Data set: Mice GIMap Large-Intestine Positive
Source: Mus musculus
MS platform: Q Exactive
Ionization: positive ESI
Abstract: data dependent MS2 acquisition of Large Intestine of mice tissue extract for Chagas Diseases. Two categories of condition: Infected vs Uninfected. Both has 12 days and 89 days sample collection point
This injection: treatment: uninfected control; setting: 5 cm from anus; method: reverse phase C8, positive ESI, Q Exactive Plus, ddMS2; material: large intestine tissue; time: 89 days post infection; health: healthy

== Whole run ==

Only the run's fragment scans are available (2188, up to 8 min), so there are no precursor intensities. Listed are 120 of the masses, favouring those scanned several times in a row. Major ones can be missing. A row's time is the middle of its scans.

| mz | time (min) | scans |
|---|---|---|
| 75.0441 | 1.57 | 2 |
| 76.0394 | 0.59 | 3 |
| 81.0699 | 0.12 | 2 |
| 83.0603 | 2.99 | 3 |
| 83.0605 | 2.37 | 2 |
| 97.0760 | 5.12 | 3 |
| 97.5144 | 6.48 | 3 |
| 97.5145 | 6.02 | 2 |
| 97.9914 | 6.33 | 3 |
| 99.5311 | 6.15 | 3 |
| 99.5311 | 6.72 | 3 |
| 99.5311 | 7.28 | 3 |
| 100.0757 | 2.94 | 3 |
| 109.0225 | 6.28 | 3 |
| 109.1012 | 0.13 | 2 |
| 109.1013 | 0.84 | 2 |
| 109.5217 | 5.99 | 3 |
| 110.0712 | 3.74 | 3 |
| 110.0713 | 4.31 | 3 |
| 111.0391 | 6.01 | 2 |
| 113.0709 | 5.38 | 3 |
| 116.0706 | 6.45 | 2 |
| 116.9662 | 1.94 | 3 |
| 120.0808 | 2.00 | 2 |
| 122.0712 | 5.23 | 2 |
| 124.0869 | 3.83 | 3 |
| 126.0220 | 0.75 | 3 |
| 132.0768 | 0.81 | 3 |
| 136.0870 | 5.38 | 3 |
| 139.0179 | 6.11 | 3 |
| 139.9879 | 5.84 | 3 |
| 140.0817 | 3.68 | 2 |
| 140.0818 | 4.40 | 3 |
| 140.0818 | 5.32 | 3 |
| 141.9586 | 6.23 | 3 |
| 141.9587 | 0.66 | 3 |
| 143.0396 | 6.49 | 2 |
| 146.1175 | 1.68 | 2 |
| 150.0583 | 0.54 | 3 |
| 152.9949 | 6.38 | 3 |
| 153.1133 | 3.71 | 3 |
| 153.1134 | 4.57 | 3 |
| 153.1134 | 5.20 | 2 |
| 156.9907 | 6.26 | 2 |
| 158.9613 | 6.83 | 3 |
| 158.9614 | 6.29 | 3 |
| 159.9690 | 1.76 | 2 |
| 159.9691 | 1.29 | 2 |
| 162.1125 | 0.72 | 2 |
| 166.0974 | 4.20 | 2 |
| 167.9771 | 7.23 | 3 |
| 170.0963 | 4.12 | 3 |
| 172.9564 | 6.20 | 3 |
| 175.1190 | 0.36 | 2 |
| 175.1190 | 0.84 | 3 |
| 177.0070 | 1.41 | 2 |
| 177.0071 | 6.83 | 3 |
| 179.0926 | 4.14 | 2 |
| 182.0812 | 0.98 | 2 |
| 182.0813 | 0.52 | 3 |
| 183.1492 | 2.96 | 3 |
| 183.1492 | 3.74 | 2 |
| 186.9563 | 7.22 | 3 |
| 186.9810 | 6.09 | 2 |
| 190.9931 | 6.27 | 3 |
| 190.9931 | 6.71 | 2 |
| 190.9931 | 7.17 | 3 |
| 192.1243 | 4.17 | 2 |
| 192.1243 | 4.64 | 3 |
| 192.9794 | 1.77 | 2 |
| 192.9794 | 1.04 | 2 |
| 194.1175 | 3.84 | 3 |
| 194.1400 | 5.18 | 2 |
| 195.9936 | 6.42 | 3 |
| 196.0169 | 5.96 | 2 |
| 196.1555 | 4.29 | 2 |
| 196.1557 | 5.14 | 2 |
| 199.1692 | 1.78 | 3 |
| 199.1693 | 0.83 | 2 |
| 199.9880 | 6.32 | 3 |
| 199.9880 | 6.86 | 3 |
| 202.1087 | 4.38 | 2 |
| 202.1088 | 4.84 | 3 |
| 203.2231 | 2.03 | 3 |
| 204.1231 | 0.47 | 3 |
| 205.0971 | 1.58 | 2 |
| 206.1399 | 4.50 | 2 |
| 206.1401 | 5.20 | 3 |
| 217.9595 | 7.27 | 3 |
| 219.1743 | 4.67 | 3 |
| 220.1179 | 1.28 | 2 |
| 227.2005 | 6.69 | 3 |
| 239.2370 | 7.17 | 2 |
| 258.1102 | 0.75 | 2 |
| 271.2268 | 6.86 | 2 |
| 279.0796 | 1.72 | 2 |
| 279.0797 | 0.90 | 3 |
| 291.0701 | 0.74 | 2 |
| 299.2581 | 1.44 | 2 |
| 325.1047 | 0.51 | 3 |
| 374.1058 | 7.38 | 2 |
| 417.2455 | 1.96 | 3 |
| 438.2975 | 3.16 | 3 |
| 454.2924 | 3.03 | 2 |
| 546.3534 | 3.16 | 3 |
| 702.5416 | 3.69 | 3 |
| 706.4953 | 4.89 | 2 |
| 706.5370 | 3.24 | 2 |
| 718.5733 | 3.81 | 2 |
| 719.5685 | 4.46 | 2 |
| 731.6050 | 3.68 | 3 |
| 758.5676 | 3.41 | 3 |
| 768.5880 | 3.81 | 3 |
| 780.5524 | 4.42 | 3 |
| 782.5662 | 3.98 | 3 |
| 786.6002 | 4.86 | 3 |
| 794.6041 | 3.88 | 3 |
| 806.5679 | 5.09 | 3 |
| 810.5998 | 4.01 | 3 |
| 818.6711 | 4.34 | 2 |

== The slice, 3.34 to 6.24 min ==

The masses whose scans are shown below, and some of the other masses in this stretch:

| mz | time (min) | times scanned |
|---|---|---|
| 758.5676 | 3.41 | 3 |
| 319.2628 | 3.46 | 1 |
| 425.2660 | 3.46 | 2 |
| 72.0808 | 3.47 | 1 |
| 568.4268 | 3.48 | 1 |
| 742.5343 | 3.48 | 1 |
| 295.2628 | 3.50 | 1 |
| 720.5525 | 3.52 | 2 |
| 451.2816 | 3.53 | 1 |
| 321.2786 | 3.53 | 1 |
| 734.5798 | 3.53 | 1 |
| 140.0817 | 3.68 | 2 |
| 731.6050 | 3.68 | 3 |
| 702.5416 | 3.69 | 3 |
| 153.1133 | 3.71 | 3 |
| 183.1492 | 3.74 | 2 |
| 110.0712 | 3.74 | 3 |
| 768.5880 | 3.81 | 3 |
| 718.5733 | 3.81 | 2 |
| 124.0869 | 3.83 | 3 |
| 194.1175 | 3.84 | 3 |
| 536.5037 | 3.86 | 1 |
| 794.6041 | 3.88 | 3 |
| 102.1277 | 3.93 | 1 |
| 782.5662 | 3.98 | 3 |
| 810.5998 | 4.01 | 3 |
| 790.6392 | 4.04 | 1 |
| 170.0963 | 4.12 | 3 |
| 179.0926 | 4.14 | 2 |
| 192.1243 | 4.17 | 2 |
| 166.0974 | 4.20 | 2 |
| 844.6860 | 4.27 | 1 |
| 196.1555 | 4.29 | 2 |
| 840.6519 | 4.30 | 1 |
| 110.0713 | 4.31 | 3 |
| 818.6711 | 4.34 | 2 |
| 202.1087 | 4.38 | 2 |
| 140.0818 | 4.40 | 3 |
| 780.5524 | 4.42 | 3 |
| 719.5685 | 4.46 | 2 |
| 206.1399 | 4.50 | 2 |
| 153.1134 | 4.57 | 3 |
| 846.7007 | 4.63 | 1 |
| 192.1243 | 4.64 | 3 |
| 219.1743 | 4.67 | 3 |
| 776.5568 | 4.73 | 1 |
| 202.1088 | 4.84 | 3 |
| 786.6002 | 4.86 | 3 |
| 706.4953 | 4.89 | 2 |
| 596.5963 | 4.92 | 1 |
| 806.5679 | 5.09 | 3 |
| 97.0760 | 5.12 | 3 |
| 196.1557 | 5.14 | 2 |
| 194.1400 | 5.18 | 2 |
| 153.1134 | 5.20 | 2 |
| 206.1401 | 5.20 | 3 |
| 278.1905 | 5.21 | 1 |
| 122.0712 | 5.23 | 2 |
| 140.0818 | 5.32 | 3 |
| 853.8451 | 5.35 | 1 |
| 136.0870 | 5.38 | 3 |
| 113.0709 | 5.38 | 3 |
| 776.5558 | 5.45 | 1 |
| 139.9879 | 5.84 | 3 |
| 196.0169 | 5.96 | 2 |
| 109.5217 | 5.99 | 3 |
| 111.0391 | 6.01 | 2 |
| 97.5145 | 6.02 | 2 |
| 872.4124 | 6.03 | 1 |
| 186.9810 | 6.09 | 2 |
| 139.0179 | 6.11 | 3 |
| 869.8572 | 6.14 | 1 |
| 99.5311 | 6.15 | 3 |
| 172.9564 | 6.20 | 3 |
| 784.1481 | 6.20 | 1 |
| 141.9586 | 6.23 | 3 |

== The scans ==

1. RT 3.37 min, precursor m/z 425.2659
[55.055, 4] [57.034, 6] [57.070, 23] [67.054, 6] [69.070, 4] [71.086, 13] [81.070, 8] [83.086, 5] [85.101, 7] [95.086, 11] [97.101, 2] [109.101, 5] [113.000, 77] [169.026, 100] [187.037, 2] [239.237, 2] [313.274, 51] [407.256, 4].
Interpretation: Tentatively CCCCCCCCCCCCCCCC(=O)OCC(O)COP(=O)(O)OC or a related isomer (C20H41O7P, [M+H]+). Estimated probability 0.68. Class: Glycerophospholipids.
Fragment ions: m/z 55.055 C4H7+; m/z 57.034 C3H5O+; m/z 57.070 C4H9+; m/z 67.054 C5H7+; m/z 69.070 C5H9+; m/z 71.086 C5H11+; m/z 81.070 C6H9+; m/z 83.086 C6H11+; m/z 85.101 C6H13+; m/z 95.086 C7H11+; m/z 109.101 C8H13+; m/z 113.000 CH6O4P+; m/z 169.026 C4H10O5P+; m/z 313.274 C19H37O3+; m/z 407.256 C20H40O6P+ (H2O lost)

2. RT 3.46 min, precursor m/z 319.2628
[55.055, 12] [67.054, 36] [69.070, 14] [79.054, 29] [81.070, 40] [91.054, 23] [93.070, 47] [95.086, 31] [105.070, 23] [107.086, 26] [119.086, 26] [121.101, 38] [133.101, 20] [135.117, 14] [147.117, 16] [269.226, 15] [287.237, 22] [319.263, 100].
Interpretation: Tentatively the lipid FA 20:3;O methyl ester (C21H36O3, [M+H-H2O]+). Estimated probability 0.74.
Fragment ions: m/z 55.055 C4H7+; m/z 67.054 C5H7+; m/z 69.070 C5H9+; m/z 79.054 C6H7+; m/z 81.070 C6H9+; m/z 91.054 C7H7+; m/z 93.070 C7H9+; m/z 95.086 C7H11+; m/z 105.070 C8H9+; m/z 107.086 C8H11+; m/z 119.086 C9H11+; m/z 121.101 C9H13+; m/z 133.101 C10H13+; m/z 135.117 C10H15+; m/z 147.117 C11H15+; m/z 269.226 C20H29+; m/z 287.237 C20H31O+ (CH4O lost); m/z 319.263 precursor

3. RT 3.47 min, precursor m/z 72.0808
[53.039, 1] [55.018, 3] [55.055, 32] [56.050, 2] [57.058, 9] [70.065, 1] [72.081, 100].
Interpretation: The ion is C4H10N+. Estimated probability 1.00.
Fragment ions: m/z 55.055 C4H7+ (NH3 lost); m/z 56.050 C3H6N+ (CH4 lost); m/z 72.081 precursor

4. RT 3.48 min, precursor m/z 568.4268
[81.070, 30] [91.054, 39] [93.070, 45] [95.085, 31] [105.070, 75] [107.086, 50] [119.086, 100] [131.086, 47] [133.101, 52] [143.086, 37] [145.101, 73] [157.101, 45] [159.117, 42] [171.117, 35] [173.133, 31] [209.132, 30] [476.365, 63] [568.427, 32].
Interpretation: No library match. Candidate ion formulas, none certain: C36H59NO2P+ 0.09. Low-mass fragments fit 173.133 C13H17+, 171.117 C13H15+, 159.117 C12H15+, 157.101 C12H13+, 145.101 C11H13+, 143.086 C11H11+, 133.101 C10H13+, 131.086 C10H11+, 119.086 C9H11+, 107.086 C8H11+, 105.070 C8H9+, 95.085 C7H11+, 93.070 C7H9+, 91.054 C7H7+, 81.070 C6H9+.

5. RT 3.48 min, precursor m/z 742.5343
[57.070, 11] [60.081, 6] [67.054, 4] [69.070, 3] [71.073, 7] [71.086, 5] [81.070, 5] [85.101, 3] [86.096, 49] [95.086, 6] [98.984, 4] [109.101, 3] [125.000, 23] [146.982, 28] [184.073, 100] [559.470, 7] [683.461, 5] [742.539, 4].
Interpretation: The ion is C39H78NNaO8P+. Estimated probability 0.96. Class: Glycerophospholipids. This ion alone may not settle the call.
Fragment ions: m/z 57.070 C4H9+; m/z 60.081 C3H10N+; m/z 71.086 C5H11+; m/z 81.070 C6H9+; m/z 86.096 C5H12N+; m/z 95.086 C7H11+; m/z 146.982 C2H5NaO4P+; m/z 683.461 C36H69NaO8P+ (C3H9N lost); m/z 742.539 precursor

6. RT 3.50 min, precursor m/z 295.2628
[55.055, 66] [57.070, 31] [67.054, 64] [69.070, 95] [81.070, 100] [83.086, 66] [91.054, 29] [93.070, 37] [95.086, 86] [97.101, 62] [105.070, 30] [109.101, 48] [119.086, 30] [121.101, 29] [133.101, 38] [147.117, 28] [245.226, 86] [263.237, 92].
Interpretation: Tentatively the lipid FA 18:1;O methyl ester (C19H36O3, [M+H-H2O]+). Estimated probability 0.66.
Fragment ions: m/z 55.055 C4H7+; m/z 57.070 C4H9+; m/z 67.054 C5H7+; m/z 69.070 C5H9+; m/z 81.070 C6H9+; m/z 83.086 C6H11+; m/z 91.054 C7H7+; m/z 93.070 C7H9+; m/z 95.086 C7H11+; m/z 97.101 C7H13+; m/z 105.070 C8H9+; m/z 109.101 C8H13+; m/z 119.086 C9H11+; m/z 121.101 C9H13+; m/z 133.101 C10H13+; m/z 147.117 C11H15+; m/z 245.226 C18H29+; m/z 263.237 C18H31O+ (CH4O lost)

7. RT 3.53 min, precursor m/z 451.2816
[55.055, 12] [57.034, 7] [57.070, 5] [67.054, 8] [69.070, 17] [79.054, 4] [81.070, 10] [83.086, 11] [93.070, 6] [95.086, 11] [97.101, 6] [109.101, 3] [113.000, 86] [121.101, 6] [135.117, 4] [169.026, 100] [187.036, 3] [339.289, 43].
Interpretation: Tentatively CCCCCCCCC=CCCCCCCCC(=O)OCC(O)COP(=O)(O)OC or a related isomer (C22H43O7P, [M+H]+). Estimated probability 0.50. Class: Glycerophospholipids.
Fragment ions: m/z 55.055 C4H7+; m/z 57.034 C3H5O+; m/z 57.070 C4H9+; m/z 67.054 C5H7+; m/z 69.070 C5H9+; m/z 81.070 C6H9+; m/z 83.086 C6H11+; m/z 93.070 C7H9+; m/z 95.086 C7H11+; m/z 97.101 C7H13+; m/z 113.000 CH6O4P+; m/z 121.101 C9H13+; m/z 169.026 C4H10O5P+; m/z 339.289 C21H39O3+

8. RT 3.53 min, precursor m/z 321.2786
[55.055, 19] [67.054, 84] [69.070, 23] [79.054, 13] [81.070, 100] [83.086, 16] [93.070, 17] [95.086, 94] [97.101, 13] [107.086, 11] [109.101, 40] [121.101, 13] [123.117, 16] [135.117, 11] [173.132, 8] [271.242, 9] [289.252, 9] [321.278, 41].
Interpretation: Tentatively the lipid FA 20:2;O methyl ester (C21H38O3, [M+H-H2O]+). Estimated probability 0.85.
Fragment ions: m/z 55.055 C4H7+; m/z 67.054 C5H7+; m/z 69.070 C5H9+; m/z 79.054 C6H7+; m/z 81.070 C6H9+; m/z 83.086 C6H11+; m/z 93.070 C7H9+; m/z 95.086 C7H11+; m/z 97.101 C7H13+; m/z 107.086 C8H11+; m/z 109.101 C8H13+; m/z 121.101 C9H13+; m/z 123.117 C9H15+; m/z 135.117 C10H15+; m/z 173.132 C13H17+; m/z 271.242 C20H31+; m/z 289.252 C20H33O+ (CH4O lost); m/z 321.278 precursor

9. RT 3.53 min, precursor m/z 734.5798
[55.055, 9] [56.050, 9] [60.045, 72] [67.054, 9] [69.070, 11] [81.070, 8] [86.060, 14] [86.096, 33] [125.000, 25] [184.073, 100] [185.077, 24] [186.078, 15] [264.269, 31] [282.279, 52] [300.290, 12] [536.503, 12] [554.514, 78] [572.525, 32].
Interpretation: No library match. Candidate ion formulas, none certain: C39H81N3O7P+ 0.18. Low-mass fragments fit 86.096 C5H12N+, 86.060 C4H8NO+, 81.070 C6H9+, 69.070 C5H9+, 67.054 C5H7+, 60.045 C2H6NO+, 56.050 C3H6N+, 55.055 C4H7+.

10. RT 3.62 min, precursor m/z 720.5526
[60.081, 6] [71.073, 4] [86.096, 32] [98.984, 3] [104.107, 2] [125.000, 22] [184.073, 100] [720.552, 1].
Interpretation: phosphatidylcholine; PC 31:0; C39H78NO8P; [M+H]+.
Fragment ions: m/z 60.081 C3H10N+; m/z 86.096 C5H12N+; m/z 125.000 C2H6O4P+; m/z 184.073 C5H15NO4P+; m/z 720.552 precursor

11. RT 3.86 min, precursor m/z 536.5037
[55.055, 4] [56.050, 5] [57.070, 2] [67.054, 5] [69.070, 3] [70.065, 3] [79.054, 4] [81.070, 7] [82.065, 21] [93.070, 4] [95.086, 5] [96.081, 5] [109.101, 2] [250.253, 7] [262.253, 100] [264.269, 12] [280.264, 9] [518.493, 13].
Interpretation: The ion is C34H66NO3+. Estimated probability 1.00. Class: Sphingolipids.
Fragment ions: m/z 56.050 C3H6N+; m/z 67.054 C5H7+; m/z 81.070 C6H9+; m/z 82.065 C5H8N+; m/z 95.086 C7H11+; m/z 96.081 C6H10N+; m/z 250.253 C17H32N+; m/z 262.253 C18H32N+; m/z 264.269 C18H34N+; m/z 280.264 C18H34NO+; m/z 518.493 C34H64NO2+ (H2O lost)

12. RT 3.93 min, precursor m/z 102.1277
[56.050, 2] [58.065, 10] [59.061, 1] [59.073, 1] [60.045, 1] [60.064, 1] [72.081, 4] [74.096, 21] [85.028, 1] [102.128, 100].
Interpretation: Ion C6H16N+, likely [M+H]+ of C6H15N; structure open. Estimated probability 0.92.
Fragment ions: m/z 58.065 C3H8N+ (C3H8 lost); m/z 72.081 C4H10N+ (C2H6 lost); m/z 74.096 C4H12N+ (C2H4 lost); m/z 102.128 precursor
Chance of each structure for C6H15N [M+H]+: Triethylamine, CCN(CC)CC: 0.45; not listed: 0.55

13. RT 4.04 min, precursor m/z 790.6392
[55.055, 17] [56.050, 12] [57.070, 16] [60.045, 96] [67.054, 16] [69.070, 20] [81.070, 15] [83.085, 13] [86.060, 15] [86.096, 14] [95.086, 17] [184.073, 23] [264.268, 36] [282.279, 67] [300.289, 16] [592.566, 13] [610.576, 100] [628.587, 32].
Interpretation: Ion C44H88NO10+, likely [M+H]+ of C44H87NO10; structure open. Estimated probability 0.96.
Fragment ions: m/z 55.055 C4H7+; m/z 56.050 C3H6N+; m/z 57.070 C4H9+; m/z 60.045 C2H6NO+; m/z 67.054 C5H7+; m/z 69.070 C5H9+; m/z 81.070 C6H9+; m/z 83.085 C6H11+; m/z 86.060 C4H8NO+; m/z 86.096 C5H12N+; m/z 95.086 C7H11+; m/z 264.268 C18H34N+; m/z 282.279 C18H36NO+; m/z 300.289 C18H38NO2+; m/z 592.566 C38H74NO3+; m/z 610.576 C38H76NO4+; m/z 628.587 C38H78NO5+

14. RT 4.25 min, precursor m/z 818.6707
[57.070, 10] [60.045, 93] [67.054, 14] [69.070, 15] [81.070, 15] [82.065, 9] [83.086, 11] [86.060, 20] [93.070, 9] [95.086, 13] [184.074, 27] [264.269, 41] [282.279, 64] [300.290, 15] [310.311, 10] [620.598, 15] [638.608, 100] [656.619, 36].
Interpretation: Ion C46H92NO10+, likely [M+H]+ of C46H91NO10; structure open. Estimated probability 0.96.
Fragment ions: m/z 57.070 C4H9+; m/z 60.045 C2H6NO+; m/z 67.054 C5H7+; m/z 69.070 C5H9+; m/z 81.070 C6H9+; m/z 82.065 C5H8N+; m/z 83.086 C6H11+; m/z 86.060 C4H8NO+; m/z 93.070 C7H9+; m/z 95.086 C7H11+; m/z 264.269 C18H34N+; m/z 282.279 C18H36NO+; m/z 300.290 C18H38NO2+; m/z 310.311 C20H40NO+; m/z 620.598 C40H78NO3+; m/z 638.608 C40H80NO4+; m/z 656.619 C40H82NO5+

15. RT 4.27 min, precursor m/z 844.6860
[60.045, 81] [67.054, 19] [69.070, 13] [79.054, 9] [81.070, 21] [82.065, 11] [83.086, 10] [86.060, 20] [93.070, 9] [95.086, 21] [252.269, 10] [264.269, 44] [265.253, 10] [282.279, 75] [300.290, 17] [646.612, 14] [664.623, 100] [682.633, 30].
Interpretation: Ion C48H94NO10+, likely [M+H]+ of C48H93NO10; structure open. Estimated probability 0.98. Class: Sphingolipids.
Fragment ions: m/z 60.045 C2H6NO+; m/z 67.054 C5H7+; m/z 69.070 C5H9+; m/z 79.054 C6H7+; m/z 81.070 C6H9+; m/z 82.065 C5H8N+; m/z 83.086 C6H11+; m/z 86.060 C4H8NO+; m/z 93.070 C7H9+; m/z 95.086 C7H11+; m/z 252.269 C17H34N+; m/z 264.269 C18H34N+; m/z 265.253 C18H33O+; m/z 282.279 C18H36NO+; m/z 300.290 C18H38NO2+; m/z 646.612 C42H80NO3+; m/z 664.623 C42H82NO4+; m/z 682.633 C42H84NO5+

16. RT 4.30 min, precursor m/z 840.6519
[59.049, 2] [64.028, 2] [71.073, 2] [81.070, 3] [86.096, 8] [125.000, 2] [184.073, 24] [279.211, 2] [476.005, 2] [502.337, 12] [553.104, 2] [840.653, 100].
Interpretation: Appears at about the same time as scan 14, and the two masses fit one molecule, C46H91NO10, as [M+H]+ there and [M+Na]+ here. Going by this scan only: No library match. No confident formula. Low-mass fragments fit 86.096 C5H12N+, 81.070 C6H9+, 59.049 C3H7O+.

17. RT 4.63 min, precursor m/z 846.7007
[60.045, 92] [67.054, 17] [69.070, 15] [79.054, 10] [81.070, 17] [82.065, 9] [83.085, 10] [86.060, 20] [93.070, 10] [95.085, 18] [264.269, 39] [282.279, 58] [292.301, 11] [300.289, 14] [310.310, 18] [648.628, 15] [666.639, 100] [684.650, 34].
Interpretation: Lipid HexCer 42:0;O4 (C48H95NO10, [M+H]+); chains and positions are not fixed. Estimated probability 0.94.
Fragment ions: m/z 60.045 C2H6NO+; m/z 67.054 C5H7+; m/z 69.070 C5H9+; m/z 79.054 C6H7+; m/z 81.070 C6H9+; m/z 82.065 C5H8N+; m/z 83.085 C6H11+; m/z 86.060 C4H8NO+; m/z 93.070 C7H9+; m/z 95.085 C7H11+; m/z 264.269 C18H34N+; m/z 282.279 C18H36NO+; m/z 292.301 C20H38N+; m/z 300.289 C18H38NO2+; m/z 310.310 C20H40NO+; m/z 648.628 C42H82NO3+; m/z 666.639 C42H84NO4+; m/z 684.650 C42H86NO5+

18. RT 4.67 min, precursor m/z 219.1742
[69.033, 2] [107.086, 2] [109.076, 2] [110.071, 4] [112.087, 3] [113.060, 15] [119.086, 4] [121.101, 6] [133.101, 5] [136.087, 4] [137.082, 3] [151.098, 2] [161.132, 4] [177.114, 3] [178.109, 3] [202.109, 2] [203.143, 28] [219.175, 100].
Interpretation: The ion is C15H23O+. Estimated probability 1.00.
Fragment ions: m/z 69.033 C4H5O+; m/z 107.086 C8H11+; m/z 119.086 C9H11+; m/z 121.101 C9H13+ (C6H10O lost); m/z 133.101 C10H13+ (C5H10O lost); m/z 161.132 C12H17+ (C3H6O lost); m/z 203.143 C14H19O+ (CH4 lost); m/z 219.175 precursor
Chance of each structure: 3,5-Di-tert-butyl-4-hydroxybenzyl alcohol, CC(C)(C)c1cc(CO)cc(C(C)(C)C)c1O as [M+H-H2O]+: 0.11; alpha-Sinensal, C=CC(C)=CCC=C(C)CCC=C(C)C=O as [M+H]+: 0.07; not listed: 0.82

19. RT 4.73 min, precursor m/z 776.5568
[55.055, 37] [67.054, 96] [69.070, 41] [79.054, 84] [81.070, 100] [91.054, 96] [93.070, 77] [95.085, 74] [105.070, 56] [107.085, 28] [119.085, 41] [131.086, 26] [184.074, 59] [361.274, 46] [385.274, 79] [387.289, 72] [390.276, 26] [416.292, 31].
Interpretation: The ion is C45H79NO7P+. Estimated probability 0.95. Class: Glycerophospholipids.
Fragment ions: m/z 55.055 C4H7+; m/z 67.054 C5H7+; m/z 69.070 C5H9+; m/z 79.054 C6H7+; m/z 81.070 C6H9+; m/z 91.054 C7H7+; m/z 93.070 C7H9+; m/z 95.085 C7H11+; m/z 105.070 C8H9+; m/z 107.085 C8H11+; m/z 119.085 C9H11+; m/z 131.086 C10H11+; m/z 184.074 C5H15NO4P+; m/z 361.274 C23H37O3+; m/z 385.274 C25H37O3+; m/z 387.289 C25H39O3+; m/z 390.276 C20H41NO4P+; m/z 416.292 C22H43NO4P+

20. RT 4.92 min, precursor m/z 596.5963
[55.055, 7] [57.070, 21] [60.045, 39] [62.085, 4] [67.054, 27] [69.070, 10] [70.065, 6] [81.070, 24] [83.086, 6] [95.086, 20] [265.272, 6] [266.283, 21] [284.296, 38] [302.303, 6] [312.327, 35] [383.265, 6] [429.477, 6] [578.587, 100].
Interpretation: Ion C38H78NO3+, likely [M+H]+ of C38H77NO3; structure open. Estimated probability 0.96. Class: Sphingolipids.
Fragment ions: m/z 55.055 C4H7+; m/z 57.070 C4H9+; m/z 60.045 C2H6NO+; m/z 67.054 C5H7+; m/z 69.070 C5H9+; m/z 70.065 C4H8N+; m/z 81.070 C6H9+; m/z 83.086 C6H11+; m/z 95.086 C7H11+; m/z 284.296 C18H38NO+; m/z 312.327 C20H42NO+; m/z 578.587 C38H76NO2+ (H2O lost)

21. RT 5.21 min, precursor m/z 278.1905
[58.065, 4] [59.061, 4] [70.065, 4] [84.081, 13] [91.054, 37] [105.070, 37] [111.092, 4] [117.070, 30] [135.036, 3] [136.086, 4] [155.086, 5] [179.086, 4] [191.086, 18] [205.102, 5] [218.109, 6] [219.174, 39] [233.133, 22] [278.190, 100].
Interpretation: The ion is C20H24N+. Estimated probability 1.00. Class: Dibenzocycloheptenes.
Fragment ions: m/z 58.065 C3H8N+; m/z 70.065 C4H8N+; m/z 84.081 C5H10N+; m/z 91.054 C7H7+; m/z 105.070 C8H9+; m/z 117.070 C9H9+; m/z 155.086 C12H11+; m/z 179.086 C14H11+ (C6H13N lost); m/z 191.086 C15H11+ (C5H13N lost); m/z 218.109 C17H14+•; m/z 233.133 C18H17+ (C2H7N lost); m/z 278.190 precursor

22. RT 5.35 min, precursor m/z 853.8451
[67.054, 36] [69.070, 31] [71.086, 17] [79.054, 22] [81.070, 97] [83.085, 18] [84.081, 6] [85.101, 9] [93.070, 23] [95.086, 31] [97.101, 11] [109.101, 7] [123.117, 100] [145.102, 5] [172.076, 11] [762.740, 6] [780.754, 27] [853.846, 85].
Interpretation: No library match. No confident formula. Low-mass fragments fit 145.102 C11H13+, 123.117 C9H15+, 109.101 C8H13+, 97.101 C7H13+, 95.086 C7H11+, 93.070 C7H9+, 85.101 C6H13+, 84.081 C5H10N+, 83.085 C6H11+, 81.070 C6H9+, 79.054 C6H7+, 71.086 C5H11+, 69.070 C5H9+, 67.054 C5H7+.

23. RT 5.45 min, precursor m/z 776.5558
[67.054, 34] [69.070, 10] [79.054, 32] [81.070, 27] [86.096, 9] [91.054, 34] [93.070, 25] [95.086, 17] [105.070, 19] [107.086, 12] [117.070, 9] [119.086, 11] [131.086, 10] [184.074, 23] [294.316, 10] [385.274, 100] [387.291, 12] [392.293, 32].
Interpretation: The ion is C45H79NO7P+. Estimated probability 0.99.
Fragment ions: m/z 67.054 C5H7+; m/z 69.070 C5H9+; m/z 79.054 C6H7+; m/z 81.070 C6H9+; m/z 86.096 C5H12N+; m/z 91.054 C7H7+; m/z 93.070 C7H9+; m/z 95.086 C7H11+; m/z 105.070 C8H9+; m/z 107.086 C8H11+; m/z 117.070 C9H9+; m/z 119.086 C9H11+; m/z 131.086 C10H11+; m/z 184.074 C5H15NO4P+; m/z 294.316 C20H40N+; m/z 385.274 C25H37O3+; m/z 387.291 C25H39O3+; m/z 392.293 C20H43NO4P+

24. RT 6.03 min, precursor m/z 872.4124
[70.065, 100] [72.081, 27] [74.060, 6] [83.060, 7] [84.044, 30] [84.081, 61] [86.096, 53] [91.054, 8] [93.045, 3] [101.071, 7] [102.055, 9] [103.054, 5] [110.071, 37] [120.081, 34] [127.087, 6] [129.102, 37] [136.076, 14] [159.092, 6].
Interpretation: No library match. No confident formula. Low-mass fragments fit 159.092 C10H11N2+, 136.076 C8H10NO+, 129.102 C6H13N2O+, 127.087 C6H11N2O+, 120.081 C8H10N+, 110.071 C5H8N3+, 103.054 C8H7+, 102.055 C4H8NO2+, 101.071 C4H9N2O+, 91.054 C7H7+, 86.096 C5H12N+, 84.081 C5H10N+, 84.044 C4H6NO+, 83.060 C4H7N2+, 74.060 C3H8NO+, 72.081 C4H10N+, 70.065 C4H8N+.

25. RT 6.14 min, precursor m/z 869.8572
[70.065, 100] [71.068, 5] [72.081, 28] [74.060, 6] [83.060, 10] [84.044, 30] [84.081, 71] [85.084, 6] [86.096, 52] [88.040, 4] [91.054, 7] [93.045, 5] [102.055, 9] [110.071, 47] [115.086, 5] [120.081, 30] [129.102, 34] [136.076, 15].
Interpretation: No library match. No confident formula. Low-mass fragments fit 136.076 C8H10NO+, 129.102 C6H13N2O+, 120.081 C8H10N+, 115.086 C5H11N2O+, 110.071 C5H8N3+, 102.055 C4H8NO2+, 91.054 C7H7+, 86.096 C5H12N+, 84.081 C5H10N+, 84.044 C4H6NO+, 83.060 C4H7N2+, 74.060 C3H8NO+, 72.081 C4H10N+, 70.065 C4H8N+.

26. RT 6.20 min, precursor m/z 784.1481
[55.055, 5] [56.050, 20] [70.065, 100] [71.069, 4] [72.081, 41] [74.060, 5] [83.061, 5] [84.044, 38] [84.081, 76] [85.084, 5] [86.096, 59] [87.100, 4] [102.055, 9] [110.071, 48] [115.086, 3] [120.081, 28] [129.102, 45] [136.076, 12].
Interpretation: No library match. No confident formula. Low-mass fragments fit 136.076 C8H10NO+, 129.102 C6H13N2O+, 120.081 C8H10N+, 110.071 C5H8N3+, 102.055 C4H8NO2+, 86.096 C5H12N+, 84.081 C5H10N+, 84.044 C4H6NO+, 74.060 C3H8NO+, 72.081 C4H10N+, 70.065 C4H8N+, 56.050 C3H6N+.

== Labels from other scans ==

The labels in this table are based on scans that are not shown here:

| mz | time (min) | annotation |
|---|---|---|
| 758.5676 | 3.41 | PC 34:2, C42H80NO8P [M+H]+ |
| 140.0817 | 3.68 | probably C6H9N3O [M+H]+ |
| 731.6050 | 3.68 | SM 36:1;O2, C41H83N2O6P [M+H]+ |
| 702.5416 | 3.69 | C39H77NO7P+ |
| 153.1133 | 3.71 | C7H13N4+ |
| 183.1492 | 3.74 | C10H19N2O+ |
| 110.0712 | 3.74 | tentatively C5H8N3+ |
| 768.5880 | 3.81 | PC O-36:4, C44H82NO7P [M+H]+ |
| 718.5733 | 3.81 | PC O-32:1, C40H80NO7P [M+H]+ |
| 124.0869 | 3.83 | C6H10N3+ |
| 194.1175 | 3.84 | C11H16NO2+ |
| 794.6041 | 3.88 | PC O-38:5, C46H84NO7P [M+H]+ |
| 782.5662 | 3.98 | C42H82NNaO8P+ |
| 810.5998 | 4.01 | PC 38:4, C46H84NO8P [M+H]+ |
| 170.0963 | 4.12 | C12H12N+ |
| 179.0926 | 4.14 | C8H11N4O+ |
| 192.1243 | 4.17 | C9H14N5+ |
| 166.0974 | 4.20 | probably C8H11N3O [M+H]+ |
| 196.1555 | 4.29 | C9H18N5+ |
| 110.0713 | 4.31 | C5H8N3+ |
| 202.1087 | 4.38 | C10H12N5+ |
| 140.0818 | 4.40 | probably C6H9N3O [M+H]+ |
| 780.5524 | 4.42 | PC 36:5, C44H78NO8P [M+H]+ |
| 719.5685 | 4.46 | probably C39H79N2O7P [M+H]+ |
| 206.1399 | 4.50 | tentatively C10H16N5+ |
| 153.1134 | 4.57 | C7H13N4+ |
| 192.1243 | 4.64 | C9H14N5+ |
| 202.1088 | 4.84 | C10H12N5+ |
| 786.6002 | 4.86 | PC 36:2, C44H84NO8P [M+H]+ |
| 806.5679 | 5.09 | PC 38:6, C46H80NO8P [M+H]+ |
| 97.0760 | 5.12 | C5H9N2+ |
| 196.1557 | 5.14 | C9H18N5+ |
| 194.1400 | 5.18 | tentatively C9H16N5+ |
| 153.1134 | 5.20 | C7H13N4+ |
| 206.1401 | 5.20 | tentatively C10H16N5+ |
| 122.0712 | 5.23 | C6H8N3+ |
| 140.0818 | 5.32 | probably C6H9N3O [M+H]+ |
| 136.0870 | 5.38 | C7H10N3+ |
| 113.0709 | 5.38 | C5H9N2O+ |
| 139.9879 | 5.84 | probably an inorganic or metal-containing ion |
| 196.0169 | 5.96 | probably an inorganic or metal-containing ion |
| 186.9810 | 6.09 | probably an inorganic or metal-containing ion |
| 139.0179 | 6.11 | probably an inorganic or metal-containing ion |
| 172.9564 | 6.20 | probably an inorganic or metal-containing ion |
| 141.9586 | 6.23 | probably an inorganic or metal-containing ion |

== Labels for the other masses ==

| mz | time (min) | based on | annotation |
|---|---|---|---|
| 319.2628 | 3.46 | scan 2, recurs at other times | tentatively FA 20:3;O methyl ester, C21H36O3 [M+H-H2O]+ (perhaps background, or a peak's tail) |
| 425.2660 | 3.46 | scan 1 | tentatively CCCCCCCCCCCCCCCC(=O)OCC(O)COP(=O)(O)OC or an isomer, C20H41O7P [M+H]+ |
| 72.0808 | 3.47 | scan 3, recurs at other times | C4H10N+ (perhaps background, or a peak's tail) |
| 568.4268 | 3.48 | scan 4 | unknown |
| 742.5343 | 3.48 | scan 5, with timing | probably [M+Na]+ of the molecule that gives 720.5525 (PC 31:0) |
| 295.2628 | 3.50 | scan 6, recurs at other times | tentatively FA 18:1;O methyl ester, C19H36O3 [M+H-H2O]+ (perhaps background, or a peak's tail) |
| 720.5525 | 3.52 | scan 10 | PC 31:0, C39H78NO8P [M+H]+ |
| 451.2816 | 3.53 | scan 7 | tentatively CCCCCCCCC=CCCCCCCCC(=O)OCC(O)COP(=O)(O)OC or an isomer, C22H43O7P [M+H]+ |
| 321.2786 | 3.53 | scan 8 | tentatively FA 20:2;O methyl ester, C21H38O3 [M+H-H2O]+ |
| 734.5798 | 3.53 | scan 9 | unknown |
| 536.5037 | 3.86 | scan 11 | C34H66NO3+ |
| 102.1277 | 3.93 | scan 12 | probably C6H15N [M+H]+ |
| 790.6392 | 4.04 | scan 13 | probably C44H87NO10 [M+H]+ |
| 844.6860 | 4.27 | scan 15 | probably C48H93NO10 [M+H]+ |
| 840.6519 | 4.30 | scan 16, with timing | probably [M+Na]+ of the molecule that gives 818.6711 (C46H91NO10) |
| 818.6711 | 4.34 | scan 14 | probably C46H91NO10 [M+H]+ |
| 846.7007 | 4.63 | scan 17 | HexCer 42:0;O4, C48H95NO10 [M+H]+ |
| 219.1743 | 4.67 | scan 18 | C15H23O+ |
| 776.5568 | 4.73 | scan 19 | C45H79NO7P+ |
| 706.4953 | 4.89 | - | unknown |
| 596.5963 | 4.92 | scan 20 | probably C38H77NO3 [M+H]+ |
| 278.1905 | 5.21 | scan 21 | C20H24N+ |
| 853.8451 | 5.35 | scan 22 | unknown |
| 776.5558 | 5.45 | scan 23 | C45H79NO7P+ |
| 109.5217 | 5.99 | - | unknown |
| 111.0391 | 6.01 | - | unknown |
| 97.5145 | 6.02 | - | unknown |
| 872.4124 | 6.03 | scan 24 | unknown |
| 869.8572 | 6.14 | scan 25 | unknown |
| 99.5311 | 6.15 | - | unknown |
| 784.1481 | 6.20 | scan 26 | unknown |

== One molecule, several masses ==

- At 3.52 min, 2 masses probably come from one molecule, PC 31:0 (C39H78NO8P): 720.5525 [M+H]+ and 742.5343 [M+Na]+.
- At 4.34 min, 2 masses probably come from one molecule, C46H91NO10: 818.6711 [M+H]+ and 840.6519 [M+Na]+.